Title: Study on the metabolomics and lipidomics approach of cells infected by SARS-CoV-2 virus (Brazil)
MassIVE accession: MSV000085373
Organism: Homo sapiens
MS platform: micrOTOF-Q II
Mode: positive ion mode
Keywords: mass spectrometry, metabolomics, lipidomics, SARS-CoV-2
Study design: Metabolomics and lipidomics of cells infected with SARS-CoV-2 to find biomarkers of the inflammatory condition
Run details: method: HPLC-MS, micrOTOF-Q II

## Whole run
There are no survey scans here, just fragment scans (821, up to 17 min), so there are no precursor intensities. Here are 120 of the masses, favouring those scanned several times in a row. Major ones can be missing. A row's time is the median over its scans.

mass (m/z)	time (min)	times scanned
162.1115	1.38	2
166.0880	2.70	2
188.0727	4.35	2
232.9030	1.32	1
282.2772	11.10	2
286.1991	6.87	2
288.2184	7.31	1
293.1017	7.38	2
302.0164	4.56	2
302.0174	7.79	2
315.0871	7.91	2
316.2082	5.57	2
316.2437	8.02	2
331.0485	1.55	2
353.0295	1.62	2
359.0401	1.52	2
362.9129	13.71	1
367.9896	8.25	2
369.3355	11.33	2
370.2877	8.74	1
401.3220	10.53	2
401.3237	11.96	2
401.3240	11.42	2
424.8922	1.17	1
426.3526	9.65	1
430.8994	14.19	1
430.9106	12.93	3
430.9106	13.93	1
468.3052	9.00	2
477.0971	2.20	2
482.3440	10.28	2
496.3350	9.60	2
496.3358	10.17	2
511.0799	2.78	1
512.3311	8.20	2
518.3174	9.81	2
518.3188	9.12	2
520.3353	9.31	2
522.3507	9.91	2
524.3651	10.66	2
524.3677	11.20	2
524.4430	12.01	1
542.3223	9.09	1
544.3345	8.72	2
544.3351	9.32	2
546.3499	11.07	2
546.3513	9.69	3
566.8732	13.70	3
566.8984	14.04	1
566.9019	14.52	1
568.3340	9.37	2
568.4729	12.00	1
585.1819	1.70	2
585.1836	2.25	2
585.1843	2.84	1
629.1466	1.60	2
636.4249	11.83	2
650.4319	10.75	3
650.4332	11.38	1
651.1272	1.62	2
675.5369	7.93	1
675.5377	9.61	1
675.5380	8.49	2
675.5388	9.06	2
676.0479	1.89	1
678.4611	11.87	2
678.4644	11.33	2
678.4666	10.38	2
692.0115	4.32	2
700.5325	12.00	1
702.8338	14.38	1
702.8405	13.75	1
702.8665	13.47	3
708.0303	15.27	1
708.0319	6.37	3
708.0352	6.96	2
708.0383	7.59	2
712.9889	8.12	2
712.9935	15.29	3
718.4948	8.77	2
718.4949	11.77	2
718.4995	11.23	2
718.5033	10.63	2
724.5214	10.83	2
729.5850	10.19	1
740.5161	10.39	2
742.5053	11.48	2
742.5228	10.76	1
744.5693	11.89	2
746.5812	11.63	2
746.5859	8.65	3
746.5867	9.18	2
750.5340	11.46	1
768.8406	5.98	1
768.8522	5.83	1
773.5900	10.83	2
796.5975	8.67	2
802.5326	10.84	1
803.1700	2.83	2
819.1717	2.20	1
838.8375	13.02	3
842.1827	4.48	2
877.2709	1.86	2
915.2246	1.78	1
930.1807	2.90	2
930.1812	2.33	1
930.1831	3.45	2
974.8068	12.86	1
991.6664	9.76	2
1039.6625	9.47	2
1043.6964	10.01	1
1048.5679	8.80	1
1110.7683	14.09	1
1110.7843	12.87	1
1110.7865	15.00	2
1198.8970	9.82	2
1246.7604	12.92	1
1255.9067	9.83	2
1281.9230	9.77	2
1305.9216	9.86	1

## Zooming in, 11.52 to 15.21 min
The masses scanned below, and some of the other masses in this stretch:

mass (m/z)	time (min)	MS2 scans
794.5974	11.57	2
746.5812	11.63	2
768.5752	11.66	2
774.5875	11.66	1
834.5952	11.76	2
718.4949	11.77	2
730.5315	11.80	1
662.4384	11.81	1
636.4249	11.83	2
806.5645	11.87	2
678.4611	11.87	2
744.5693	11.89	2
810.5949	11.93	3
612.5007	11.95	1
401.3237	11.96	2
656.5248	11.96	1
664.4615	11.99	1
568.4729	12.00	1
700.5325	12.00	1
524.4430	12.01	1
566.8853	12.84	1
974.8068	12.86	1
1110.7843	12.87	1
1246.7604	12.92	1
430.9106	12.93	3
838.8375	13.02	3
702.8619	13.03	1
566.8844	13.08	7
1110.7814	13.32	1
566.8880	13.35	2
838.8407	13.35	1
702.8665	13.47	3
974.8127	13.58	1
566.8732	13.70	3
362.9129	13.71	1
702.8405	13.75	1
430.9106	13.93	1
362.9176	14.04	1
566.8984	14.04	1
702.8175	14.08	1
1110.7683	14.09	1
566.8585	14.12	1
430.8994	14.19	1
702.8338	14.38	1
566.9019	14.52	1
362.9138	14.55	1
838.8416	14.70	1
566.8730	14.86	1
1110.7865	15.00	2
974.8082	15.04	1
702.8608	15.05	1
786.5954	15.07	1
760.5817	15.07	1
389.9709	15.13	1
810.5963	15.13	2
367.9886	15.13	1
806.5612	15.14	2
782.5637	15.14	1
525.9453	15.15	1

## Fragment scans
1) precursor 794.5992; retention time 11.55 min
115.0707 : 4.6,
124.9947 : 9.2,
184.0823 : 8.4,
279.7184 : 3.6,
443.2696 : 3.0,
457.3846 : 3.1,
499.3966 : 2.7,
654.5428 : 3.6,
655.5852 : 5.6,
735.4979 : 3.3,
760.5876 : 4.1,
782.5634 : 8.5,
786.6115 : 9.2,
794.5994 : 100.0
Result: Best ion formula, uncertain: C46H85NO7P+.

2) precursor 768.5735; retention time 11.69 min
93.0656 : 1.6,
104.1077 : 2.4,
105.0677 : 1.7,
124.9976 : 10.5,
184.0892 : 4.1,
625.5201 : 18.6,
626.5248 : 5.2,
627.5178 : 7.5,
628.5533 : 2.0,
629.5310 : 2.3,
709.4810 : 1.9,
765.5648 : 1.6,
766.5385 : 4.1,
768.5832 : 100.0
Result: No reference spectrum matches. Formula: undetermined. Small ions: 104.1077 C5H14NO+.

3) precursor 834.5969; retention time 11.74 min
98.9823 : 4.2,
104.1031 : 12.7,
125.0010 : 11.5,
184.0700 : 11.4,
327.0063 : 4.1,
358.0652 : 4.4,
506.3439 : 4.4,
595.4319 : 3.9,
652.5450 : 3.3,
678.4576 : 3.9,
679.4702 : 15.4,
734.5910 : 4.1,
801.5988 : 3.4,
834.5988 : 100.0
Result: C48H85NO8P+; most likely C48H86NO9P as [M+H-H2O]+. No structure assigned.

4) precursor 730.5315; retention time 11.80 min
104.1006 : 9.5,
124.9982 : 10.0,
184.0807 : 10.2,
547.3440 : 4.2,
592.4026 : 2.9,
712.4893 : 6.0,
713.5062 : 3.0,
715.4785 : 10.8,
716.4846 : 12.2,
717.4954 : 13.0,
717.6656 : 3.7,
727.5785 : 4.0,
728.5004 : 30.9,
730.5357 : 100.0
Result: Best ion formula, uncertain: C40H77NO8P+.

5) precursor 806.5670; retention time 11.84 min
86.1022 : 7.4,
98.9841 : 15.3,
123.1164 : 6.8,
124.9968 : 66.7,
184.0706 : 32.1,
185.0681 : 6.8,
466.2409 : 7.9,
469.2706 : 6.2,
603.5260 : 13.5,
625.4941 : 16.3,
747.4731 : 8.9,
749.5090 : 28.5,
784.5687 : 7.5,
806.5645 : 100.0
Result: Best ion formula, uncertain: C46H81NO8P+.

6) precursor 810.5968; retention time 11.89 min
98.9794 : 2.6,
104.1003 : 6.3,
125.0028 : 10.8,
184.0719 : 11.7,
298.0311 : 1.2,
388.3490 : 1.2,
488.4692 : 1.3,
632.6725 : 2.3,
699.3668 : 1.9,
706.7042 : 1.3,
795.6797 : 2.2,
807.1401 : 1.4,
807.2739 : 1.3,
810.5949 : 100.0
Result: PC 38:4, C46H84NO8P, [M+H]+; phosphatidylcholine by its class-specific fragments.
Peak formulas, by exact mass:
184.0719 = C5H15NO4P+
810.5949 = precursor

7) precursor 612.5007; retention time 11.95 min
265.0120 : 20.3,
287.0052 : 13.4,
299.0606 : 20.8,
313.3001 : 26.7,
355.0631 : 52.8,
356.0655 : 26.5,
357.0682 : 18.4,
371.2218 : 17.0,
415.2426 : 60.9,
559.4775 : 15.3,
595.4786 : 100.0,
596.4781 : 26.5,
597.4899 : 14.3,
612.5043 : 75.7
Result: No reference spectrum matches. Formula: undetermined. Precursor loses NH3 to 595.4786.

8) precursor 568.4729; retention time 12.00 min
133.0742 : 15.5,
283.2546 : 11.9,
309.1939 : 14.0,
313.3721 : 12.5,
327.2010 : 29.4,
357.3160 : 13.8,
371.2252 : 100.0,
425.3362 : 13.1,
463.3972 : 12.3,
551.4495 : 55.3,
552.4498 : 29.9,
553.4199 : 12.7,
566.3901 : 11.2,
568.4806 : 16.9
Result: Best ion formula, uncertain: C30H66NO8+. The call may need more than this one scan.

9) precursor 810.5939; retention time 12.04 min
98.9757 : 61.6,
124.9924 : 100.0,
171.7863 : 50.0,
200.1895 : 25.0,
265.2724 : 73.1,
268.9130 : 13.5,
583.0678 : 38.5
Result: Best ion formula, uncertain: C46H85NO8P+. Much of the strong signal is not assigned to this ion.

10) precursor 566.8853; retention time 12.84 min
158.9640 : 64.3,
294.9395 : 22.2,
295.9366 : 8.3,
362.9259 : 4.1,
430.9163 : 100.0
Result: Reads as salt cluster ion.

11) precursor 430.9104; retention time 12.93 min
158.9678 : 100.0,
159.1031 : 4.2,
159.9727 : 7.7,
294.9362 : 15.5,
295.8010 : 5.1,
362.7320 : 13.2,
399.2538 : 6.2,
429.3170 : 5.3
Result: Reads as salt cluster ion. This scan alone may not settle the call.

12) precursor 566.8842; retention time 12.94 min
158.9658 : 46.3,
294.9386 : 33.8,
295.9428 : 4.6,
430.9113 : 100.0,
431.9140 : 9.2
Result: Reads as salt cluster ion.

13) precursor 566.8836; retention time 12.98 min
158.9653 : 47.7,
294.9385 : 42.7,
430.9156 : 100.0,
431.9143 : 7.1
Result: Reads as inorganic or metal-containing ion.

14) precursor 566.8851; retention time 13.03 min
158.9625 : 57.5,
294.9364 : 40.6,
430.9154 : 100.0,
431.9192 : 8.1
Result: Reads as salt cluster ion.

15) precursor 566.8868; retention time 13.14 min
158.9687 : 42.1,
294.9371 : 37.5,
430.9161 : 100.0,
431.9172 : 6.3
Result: Reads as salt cluster ion.

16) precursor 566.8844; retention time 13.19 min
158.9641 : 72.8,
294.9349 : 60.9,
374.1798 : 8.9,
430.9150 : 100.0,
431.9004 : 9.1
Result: Reads as salt cluster ion.

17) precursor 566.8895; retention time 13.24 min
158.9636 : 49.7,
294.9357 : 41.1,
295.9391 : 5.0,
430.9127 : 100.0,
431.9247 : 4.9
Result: Reads as salt cluster ion.

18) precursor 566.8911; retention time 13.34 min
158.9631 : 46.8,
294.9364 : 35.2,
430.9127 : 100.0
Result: Reads as salt cluster ion.

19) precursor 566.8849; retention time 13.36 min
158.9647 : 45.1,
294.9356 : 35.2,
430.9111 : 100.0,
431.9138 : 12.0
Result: Reads as salt cluster ion.

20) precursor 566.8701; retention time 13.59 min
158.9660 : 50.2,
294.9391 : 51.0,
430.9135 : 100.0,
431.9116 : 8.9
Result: Reads as inorganic or metal-containing ion.

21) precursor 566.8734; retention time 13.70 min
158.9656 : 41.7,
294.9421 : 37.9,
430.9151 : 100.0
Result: Reads as inorganic or metal-containing ion.

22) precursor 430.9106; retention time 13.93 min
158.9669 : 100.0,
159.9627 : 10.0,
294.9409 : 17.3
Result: Reads as salt cluster ion.

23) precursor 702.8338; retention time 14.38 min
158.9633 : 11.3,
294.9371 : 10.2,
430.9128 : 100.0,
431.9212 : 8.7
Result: Reads as salt cluster ion (C7H9N2O21Na9K+).

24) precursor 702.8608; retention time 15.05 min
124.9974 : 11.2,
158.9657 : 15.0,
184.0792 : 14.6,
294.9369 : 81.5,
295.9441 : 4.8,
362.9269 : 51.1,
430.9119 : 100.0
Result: Reads as salt cluster ion.

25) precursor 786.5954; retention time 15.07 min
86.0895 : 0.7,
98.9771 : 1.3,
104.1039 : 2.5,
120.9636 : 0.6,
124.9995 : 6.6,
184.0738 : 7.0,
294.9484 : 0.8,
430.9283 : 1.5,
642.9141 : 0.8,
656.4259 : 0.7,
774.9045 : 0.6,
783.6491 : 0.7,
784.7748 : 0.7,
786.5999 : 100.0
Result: Level 3: PC 36:2 | C44H84NO8P | [M+H]+.
Peak formulas, by exact mass:
124.9995 = C2H6O4P+
786.5999 = precursor

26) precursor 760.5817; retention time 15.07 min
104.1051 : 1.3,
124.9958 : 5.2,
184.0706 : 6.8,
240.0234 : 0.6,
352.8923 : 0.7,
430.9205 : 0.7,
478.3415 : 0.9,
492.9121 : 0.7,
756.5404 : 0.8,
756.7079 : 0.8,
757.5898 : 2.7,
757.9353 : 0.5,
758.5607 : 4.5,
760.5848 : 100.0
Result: [M+H]+ of PC 34:1, C42H82NO8P (rule-based lipid annotation).

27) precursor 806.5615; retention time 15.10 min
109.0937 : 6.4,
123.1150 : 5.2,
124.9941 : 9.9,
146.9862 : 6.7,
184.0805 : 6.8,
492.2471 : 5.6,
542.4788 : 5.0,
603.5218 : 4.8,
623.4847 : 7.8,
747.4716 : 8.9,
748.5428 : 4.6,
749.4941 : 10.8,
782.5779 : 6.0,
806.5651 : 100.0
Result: Best ion formula, uncertain: C46H81NO8P+. This scan alone may not settle the call.

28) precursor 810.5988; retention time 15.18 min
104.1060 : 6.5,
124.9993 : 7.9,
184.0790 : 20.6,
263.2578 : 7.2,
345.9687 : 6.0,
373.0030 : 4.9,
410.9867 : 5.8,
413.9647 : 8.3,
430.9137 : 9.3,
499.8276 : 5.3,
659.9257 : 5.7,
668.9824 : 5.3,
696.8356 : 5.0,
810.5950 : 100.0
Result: Best ion formula, uncertain: C46H85NO8P+. This scan alone may not settle the call.

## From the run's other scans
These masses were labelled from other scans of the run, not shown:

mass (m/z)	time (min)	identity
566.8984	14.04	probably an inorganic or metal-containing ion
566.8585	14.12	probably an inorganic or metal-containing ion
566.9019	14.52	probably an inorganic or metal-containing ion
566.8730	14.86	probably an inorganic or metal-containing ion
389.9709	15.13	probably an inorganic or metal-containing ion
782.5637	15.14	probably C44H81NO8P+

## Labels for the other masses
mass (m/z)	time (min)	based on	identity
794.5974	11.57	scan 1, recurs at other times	tentatively C46H85NO7P+ (perhaps background, or a peak's tail)
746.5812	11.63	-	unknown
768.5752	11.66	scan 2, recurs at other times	unknown (perhaps background, or a peak's tail)
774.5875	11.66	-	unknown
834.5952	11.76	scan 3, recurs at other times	probably C48H86NO9P [M+H-H2O]+ (perhaps background, or a peak's tail)
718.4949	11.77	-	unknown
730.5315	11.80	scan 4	tentatively C40H77NO8P+
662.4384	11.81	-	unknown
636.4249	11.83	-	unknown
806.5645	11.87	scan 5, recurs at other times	tentatively C46H81NO8P+ (perhaps background, or a peak's tail)
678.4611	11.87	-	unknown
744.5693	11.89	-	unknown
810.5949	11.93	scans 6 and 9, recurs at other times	PC 38:4, C46H84NO8P [M+H]+ (perhaps background, or a peak's tail)
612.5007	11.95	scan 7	unknown
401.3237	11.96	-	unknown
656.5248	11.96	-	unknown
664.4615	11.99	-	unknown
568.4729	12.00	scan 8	tentatively C30H66NO8+
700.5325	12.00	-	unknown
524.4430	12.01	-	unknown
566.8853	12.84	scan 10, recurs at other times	probably a salt cluster ion (perhaps background, or a peak's tail)
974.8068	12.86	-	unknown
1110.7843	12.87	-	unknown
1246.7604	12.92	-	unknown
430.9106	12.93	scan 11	probably a salt cluster ion
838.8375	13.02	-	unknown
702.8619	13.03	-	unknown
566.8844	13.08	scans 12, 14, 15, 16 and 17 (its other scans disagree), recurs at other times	probably a salt cluster ion (perhaps background, or a peak's tail)
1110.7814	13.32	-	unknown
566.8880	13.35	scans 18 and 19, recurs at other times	probably a salt cluster ion (perhaps background, or a peak's tail)
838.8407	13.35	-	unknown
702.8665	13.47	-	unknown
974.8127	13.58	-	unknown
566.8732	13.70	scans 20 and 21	probably an inorganic or metal-containing ion
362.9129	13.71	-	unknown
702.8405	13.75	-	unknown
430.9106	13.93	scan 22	probably a salt cluster ion
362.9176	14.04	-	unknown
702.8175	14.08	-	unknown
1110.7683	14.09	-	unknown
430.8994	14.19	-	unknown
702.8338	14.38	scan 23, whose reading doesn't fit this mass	unknown
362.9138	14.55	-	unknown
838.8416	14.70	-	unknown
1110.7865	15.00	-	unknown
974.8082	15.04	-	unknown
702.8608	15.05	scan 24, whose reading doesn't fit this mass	unknown
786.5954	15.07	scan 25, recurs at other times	PC 36:2, C44H84NO8P [M+H]+ (perhaps background, or a peak's tail)
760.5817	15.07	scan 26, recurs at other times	PC 34:1, C42H82NO8P [M+H]+ (perhaps background, or a peak's tail)
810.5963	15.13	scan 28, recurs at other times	tentatively C46H85NO8P+ (perhaps background, or a peak's tail)
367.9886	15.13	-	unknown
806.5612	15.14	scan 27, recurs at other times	tentatively C46H81NO8P+ (perhaps background, or a peak's tail)
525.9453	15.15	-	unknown